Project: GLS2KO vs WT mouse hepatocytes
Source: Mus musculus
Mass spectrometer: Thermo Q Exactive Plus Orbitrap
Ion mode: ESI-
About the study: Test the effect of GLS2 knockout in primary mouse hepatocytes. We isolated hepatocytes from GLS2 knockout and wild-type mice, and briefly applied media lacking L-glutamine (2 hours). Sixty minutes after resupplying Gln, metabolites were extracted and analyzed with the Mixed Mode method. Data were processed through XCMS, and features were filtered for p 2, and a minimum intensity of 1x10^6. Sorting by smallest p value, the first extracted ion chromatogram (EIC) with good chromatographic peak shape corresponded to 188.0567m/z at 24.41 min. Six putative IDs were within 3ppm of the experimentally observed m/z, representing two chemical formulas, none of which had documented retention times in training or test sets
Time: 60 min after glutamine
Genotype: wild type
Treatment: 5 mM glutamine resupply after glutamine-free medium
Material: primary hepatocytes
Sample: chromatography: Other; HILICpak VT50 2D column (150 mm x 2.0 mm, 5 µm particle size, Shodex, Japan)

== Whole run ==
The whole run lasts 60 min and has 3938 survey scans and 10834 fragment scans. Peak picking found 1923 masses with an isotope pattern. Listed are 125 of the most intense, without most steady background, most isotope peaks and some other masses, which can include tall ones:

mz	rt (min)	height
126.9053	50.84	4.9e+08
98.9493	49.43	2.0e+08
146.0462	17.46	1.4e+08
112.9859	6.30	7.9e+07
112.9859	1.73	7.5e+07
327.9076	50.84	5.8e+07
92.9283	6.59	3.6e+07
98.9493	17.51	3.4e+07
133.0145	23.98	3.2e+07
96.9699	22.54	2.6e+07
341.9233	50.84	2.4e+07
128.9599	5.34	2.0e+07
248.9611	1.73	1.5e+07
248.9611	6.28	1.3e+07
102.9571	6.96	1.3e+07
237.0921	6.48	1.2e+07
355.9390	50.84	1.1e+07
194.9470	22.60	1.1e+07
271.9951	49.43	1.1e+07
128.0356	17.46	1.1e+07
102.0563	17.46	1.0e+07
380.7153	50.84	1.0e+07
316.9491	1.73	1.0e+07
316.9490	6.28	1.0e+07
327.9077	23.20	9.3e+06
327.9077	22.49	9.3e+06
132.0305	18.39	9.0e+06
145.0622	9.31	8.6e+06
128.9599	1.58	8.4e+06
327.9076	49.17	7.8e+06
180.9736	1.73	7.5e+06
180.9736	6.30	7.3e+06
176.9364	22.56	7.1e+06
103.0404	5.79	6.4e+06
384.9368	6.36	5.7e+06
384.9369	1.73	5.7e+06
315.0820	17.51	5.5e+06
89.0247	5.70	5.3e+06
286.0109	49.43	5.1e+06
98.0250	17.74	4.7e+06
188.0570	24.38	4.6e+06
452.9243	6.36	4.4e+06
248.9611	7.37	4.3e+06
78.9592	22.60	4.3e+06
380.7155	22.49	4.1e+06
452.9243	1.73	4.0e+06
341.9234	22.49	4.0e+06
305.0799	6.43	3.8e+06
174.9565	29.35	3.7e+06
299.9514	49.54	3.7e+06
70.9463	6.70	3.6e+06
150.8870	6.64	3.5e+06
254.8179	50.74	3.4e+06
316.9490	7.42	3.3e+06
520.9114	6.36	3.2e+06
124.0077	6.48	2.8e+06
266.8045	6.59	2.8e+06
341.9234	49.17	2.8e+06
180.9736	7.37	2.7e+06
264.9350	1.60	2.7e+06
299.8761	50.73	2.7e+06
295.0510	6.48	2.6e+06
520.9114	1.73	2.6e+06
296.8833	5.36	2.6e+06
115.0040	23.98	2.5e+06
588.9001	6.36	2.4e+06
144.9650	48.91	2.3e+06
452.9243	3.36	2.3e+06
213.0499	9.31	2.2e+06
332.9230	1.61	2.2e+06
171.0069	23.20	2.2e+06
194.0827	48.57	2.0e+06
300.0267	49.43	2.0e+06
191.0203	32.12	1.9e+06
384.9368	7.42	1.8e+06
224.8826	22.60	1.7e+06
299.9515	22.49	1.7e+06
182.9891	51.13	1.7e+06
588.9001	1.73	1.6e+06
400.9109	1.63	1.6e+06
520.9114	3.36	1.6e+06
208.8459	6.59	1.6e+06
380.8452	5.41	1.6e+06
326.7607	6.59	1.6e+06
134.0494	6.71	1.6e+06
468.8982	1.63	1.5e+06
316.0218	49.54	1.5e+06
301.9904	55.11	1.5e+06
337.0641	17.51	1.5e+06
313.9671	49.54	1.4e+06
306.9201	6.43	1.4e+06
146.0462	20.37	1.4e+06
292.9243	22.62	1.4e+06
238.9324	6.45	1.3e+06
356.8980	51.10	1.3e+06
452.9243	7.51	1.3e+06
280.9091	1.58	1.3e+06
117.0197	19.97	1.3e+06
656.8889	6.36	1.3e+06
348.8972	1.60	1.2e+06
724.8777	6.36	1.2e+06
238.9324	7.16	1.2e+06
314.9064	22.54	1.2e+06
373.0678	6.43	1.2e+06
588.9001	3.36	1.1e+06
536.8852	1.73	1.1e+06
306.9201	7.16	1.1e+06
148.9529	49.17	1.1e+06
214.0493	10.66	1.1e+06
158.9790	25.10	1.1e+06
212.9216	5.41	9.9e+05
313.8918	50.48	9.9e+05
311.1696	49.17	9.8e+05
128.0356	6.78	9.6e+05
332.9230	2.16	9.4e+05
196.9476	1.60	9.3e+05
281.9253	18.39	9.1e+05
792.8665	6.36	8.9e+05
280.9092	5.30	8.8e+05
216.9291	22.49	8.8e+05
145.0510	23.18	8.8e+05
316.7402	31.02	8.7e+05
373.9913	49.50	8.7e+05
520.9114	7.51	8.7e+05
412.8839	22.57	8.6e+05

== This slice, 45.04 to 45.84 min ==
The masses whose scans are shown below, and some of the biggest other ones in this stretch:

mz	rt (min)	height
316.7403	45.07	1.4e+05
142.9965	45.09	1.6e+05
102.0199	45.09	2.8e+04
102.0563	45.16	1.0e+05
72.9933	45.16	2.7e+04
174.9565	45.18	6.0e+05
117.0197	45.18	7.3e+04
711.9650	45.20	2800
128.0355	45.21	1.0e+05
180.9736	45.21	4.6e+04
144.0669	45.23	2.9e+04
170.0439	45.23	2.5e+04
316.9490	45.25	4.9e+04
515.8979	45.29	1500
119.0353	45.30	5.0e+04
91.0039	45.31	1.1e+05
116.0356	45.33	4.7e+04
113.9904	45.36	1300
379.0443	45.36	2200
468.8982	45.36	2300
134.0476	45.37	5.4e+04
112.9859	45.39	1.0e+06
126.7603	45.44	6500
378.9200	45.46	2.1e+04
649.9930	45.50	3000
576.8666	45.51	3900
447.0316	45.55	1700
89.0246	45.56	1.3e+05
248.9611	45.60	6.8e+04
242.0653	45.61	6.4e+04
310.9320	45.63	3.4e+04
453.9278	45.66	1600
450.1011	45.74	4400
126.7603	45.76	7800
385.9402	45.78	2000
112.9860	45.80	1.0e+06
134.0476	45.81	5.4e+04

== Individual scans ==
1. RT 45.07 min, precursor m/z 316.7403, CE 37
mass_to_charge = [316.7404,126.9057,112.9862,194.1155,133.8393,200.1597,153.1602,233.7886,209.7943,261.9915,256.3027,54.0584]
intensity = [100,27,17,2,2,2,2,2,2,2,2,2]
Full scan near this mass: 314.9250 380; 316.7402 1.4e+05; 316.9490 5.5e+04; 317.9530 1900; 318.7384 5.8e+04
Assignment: Reads as inorganic or metal-containing ion. Estimated probability 0.65.

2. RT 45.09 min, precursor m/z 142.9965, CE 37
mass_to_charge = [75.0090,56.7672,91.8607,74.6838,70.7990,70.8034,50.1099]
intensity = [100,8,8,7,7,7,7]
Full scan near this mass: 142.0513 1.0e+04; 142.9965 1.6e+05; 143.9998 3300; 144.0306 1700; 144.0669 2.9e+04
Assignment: Ion formula probably C3H4NaO5-. Another ion of the same compound would help confirm this. Estimated probability 0.60.
Peak formulas, by exact mass:
m/z 75.0090 C2H3O3- loss of CHNaO2

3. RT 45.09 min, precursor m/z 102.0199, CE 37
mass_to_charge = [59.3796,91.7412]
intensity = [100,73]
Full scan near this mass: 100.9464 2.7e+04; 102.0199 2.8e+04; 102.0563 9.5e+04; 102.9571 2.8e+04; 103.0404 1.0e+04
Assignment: Ion formula probably C3H4NO3-. This scan alone may not settle the call. Some main peaks are unassigned, so the spectrum may be mixed. The spectrum may be mixed.

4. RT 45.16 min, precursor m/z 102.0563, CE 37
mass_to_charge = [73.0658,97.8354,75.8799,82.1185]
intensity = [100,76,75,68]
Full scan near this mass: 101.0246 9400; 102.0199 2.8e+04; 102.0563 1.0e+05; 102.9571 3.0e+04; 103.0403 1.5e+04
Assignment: Ion formula C4H8NO2-; adduct and structure open. Some main peaks are unassigned, so the spectrum may be mixed.

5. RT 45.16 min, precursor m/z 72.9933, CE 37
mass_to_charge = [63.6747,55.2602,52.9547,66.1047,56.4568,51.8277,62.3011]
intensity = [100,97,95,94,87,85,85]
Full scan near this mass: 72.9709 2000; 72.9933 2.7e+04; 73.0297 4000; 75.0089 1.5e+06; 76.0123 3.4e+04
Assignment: Ion formula probably C2HO3-. May be an in-source fragment. Some main peaks are unassigned, so the spectrum may be mixed.

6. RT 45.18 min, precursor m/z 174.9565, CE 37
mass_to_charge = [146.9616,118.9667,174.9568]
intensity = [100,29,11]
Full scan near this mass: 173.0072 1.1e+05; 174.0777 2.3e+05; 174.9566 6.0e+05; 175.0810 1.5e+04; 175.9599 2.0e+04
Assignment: Reads as inorganic or metal-containing ion. Estimated probability 0.80.

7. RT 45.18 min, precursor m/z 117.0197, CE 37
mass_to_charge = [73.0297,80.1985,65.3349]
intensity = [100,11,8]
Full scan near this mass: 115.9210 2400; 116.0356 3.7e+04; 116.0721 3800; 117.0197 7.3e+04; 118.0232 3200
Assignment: Ion formula C4H5O4-; adduct and structure open. This scan alone may not settle the call. Estimated probability 0.98.
Peak formulas, by exact mass:
m/z 73.0297 C3H5O2- loss of CO2

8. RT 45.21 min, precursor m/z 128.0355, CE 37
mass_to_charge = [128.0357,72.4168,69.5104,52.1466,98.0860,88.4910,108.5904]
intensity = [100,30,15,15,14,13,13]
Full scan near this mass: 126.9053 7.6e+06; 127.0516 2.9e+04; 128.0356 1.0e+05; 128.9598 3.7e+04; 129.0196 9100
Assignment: Ion formula probably C5H6NO3-. This scan alone may not settle the call.

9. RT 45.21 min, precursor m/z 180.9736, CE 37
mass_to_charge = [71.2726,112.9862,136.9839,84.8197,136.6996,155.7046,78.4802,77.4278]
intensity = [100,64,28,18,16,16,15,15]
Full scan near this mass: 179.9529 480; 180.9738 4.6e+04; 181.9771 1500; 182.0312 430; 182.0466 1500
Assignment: Ion formula probably C3HF3NaO4-. Another ion of the same compound would help confirm this. Some main peaks are unassigned, so the spectrum may be mixed.

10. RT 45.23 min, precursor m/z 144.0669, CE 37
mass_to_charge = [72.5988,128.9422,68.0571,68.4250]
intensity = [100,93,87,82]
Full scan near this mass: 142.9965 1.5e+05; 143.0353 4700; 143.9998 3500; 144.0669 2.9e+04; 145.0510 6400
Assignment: Ion formula C6H10NO3-; adduct and structure open. This scan alone may not settle the call. Some main peaks are unassigned, so the spectrum may be mixed.

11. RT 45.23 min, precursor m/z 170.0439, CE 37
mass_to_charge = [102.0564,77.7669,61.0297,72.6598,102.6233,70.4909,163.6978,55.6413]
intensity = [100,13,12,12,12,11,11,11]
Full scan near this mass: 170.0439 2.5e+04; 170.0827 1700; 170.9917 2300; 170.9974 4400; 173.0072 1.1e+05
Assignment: Ion formula C5H9NNaO4-; adduct and structure open. Another ion of the same compound would help confirm this. Estimated probability 0.95.
Peak formulas, by exact mass:
m/z 102.0564 C4H8NO2- loss of CHNaO2
m/z 61.0297 C2H5O2-

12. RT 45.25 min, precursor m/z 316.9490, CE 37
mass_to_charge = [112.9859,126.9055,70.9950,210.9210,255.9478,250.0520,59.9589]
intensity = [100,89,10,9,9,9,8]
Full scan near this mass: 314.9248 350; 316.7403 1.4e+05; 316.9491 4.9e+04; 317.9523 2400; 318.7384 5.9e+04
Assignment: Reads as inorganic or metal-containing ion. Estimated probability 0.80. The spectrum may be mixed.

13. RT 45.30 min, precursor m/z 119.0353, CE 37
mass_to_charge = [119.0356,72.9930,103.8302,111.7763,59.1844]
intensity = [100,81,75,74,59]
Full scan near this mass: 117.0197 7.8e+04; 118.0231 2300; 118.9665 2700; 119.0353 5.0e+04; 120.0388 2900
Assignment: Ion formula C4H7O4-; adduct and structure open. This scan alone may not settle the call.

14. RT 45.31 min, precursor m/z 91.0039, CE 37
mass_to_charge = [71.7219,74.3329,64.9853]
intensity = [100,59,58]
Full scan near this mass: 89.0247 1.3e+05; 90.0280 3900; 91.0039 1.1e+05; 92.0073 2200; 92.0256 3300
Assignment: Ion formula probably C2H3O4-. Another ion of the same compound would help confirm this. Some main peaks are unassigned, so the spectrum may be mixed.

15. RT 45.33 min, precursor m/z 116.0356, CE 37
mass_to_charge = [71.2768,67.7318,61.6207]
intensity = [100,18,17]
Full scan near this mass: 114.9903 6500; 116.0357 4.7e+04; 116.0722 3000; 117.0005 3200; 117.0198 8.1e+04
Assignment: Ion formula C4H6NO3-; adduct and structure open. This scan alone may not settle the call. Some main peaks are unassigned, so the spectrum may be mixed.

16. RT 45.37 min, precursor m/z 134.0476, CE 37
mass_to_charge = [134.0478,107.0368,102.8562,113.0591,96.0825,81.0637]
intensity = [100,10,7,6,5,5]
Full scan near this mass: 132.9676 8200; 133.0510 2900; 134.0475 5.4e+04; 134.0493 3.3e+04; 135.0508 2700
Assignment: [M-H]- of C5H5N5; best candidate, uncertain: Adenine, Nc1nc[nH]c2ncnc1-2.

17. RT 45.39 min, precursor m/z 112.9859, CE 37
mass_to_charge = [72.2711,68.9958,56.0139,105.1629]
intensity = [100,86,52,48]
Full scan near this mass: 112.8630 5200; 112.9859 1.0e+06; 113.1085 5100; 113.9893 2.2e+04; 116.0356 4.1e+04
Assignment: Ion formula C2F3O2-; adduct and structure open. This scan alone may not settle the call. Some main peaks are unassigned, so the spectrum may be mixed.

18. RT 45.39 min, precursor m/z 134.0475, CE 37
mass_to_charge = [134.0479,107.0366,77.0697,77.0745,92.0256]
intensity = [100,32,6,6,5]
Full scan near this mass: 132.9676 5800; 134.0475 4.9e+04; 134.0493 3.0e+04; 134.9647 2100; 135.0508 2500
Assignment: Likely Adenine, Nc1nc[nH]c2ncnc1-2 (C5H5N5, [M-H]-). Estimated probability 0.76.
Structure candidates for C5H5N5 [M-H]-, most likely first:
Adenine, Nc1nc[nH]c2ncnc1-2 76%
1H-Pyrazolo[3,4-d]pyrimidin-4-amine, Nc1ncnc2[nH]ncc12 4%
none of these 20%
Peak formulas, by exact mass:
m/z 134.0479 C5H4N5- (precursor)
m/z 107.0366 C4H3N4- loss of HCN
m/z 92.0256 C4H2N3- loss of CH2N2

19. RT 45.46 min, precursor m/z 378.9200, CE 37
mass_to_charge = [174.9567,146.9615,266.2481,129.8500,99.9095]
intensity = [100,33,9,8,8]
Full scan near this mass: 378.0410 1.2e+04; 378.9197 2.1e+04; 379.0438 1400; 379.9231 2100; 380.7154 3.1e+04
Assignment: Reads as inorganic or metal-containing ion. Estimated probability 0.65.

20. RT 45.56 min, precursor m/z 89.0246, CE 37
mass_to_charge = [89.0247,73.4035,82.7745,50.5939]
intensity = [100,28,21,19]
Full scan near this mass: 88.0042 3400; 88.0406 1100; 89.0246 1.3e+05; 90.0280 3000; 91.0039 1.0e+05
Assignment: Ion formula C3H5O3-; adduct and structure open. This scan alone may not settle the call.

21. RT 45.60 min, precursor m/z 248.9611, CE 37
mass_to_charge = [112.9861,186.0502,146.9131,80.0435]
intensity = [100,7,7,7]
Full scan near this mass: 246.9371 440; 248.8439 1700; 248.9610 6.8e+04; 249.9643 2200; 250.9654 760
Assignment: Reads as inorganic or metal-containing ion. Estimated probability 0.65.

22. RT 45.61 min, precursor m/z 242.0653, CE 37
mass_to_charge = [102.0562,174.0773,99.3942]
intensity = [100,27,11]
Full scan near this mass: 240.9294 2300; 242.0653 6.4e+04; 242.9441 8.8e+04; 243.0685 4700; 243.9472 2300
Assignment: Ion C8H13NNaO6-, likely [M-H+HCOONa]- of C7H13NO4; structure open. Estimated probability 0.92. Likely class: Carboxylic acids and derivatives. Another ion of the same compound would help confirm this.
Peak formulas, by exact mass:
m/z 174.0773 C7H12NO4- loss of CHNaO2
m/z 102.0562 C4H8NO2-

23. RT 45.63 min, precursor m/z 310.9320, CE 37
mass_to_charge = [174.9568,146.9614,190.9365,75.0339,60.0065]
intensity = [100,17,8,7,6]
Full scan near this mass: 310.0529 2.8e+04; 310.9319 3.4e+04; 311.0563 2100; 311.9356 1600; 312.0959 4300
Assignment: Reads as inorganic or metal-containing ion. Estimated probability 0.65.

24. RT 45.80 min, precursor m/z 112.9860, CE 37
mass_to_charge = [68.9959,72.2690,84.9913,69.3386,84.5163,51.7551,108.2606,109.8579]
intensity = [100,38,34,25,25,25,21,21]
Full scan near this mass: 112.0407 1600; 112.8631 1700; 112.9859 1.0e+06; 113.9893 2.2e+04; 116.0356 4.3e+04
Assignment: Ion C2F3O2-, likely [M-H]- of C2HF3O2; structure open. Some main peaks are unassigned, so the spectrum may be mixed.

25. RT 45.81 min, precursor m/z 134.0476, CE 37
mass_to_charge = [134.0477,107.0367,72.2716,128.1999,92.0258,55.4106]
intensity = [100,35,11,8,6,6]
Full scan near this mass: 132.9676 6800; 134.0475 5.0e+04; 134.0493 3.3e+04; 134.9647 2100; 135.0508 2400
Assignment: Best structure, with high confidence: Adenine, Nc1nc[nH]c2ncnc1-2 (C5H5N5, [M-H]-). Estimated probability 0.95.
Structure candidates for C5H5N5 [M-H]-, most likely first:
Adenine, Nc1nc[nH]c2ncnc1-2 95%
none of these 5%
Peak formulas, by exact mass:
m/z 134.0477 C5H4N5- (precursor)
m/z 107.0367 C4H3N4- loss of HCN
m/z 92.0258 C4H2N3- loss of CH2N2

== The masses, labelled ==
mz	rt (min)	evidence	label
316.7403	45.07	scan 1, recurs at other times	probably an inorganic or metal-containing ion (perhaps background, or a peak's tail)
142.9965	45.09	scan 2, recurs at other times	tentatively C3H4NaO5- (perhaps background, or a peak's tail)
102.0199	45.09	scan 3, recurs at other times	tentatively C3H4NO3- (the spectrum may be mixed) (perhaps background, or a peak's tail)
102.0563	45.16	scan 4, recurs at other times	probably C4H8NO2- (the spectrum may be mixed) (perhaps background, or a peak's tail)
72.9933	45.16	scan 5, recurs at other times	tentatively C2HO3- (the spectrum may be mixed) (perhaps background, or a peak's tail)
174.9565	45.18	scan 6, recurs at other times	probably an inorganic or metal-containing ion (perhaps background, or a peak's tail)
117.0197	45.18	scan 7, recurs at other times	probably C4H5O4- (perhaps background, or a peak's tail)
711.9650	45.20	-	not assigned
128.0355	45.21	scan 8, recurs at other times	tentatively C5H6NO3- (perhaps background, or a peak's tail)
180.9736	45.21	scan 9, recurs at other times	tentatively C3HF3NaO4- (the spectrum may be mixed) (perhaps background, or a peak's tail)
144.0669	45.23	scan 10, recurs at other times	probably C6H10NO3- (the spectrum may be mixed) (perhaps background, or a peak's tail)
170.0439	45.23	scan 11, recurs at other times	probably C5H9NNaO4- (perhaps background, or a peak's tail)
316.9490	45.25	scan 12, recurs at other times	probably an inorganic or metal-containing ion (perhaps background, or a peak's tail)
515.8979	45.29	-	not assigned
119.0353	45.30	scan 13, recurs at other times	probably C4H7O4- (perhaps background, or a peak's tail)
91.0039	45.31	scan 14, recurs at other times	tentatively C2H3O4- (the spectrum may be mixed) (perhaps background, or a peak's tail)
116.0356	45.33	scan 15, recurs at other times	probably C4H6NO3- (the spectrum may be mixed) (perhaps background, or a peak's tail)
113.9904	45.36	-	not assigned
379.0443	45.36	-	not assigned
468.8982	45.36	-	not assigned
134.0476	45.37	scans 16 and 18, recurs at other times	likely Adenine, C5H5N5 [M-H]- (perhaps background, or a peak's tail)
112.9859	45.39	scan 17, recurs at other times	probably C2F3O2- (the spectrum may be mixed) (perhaps background, or a peak's tail)
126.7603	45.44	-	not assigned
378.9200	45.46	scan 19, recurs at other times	probably an inorganic or metal-containing ion (perhaps background, or a peak's tail)
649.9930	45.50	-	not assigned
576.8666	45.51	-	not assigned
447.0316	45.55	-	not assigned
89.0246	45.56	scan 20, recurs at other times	probably C3H5O3- (perhaps background, or a peak's tail)
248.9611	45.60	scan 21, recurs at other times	probably an inorganic or metal-containing ion (perhaps background, or a peak's tail)
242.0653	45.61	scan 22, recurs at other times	probably C7H13NO4 [M-H+HCOONa]- (perhaps background, or a peak's tail)
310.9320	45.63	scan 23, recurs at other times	probably an inorganic or metal-containing ion (perhaps background, or a peak's tail)
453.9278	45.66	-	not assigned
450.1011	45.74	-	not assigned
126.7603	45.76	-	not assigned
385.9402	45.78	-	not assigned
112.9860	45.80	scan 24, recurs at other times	probably C2HF3O2 [M-H]- (the spectrum may be mixed) (perhaps background, or a peak's tail)
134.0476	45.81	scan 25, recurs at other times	Adenine, C5H5N5 [M-H]- (perhaps background, or a peak's tail)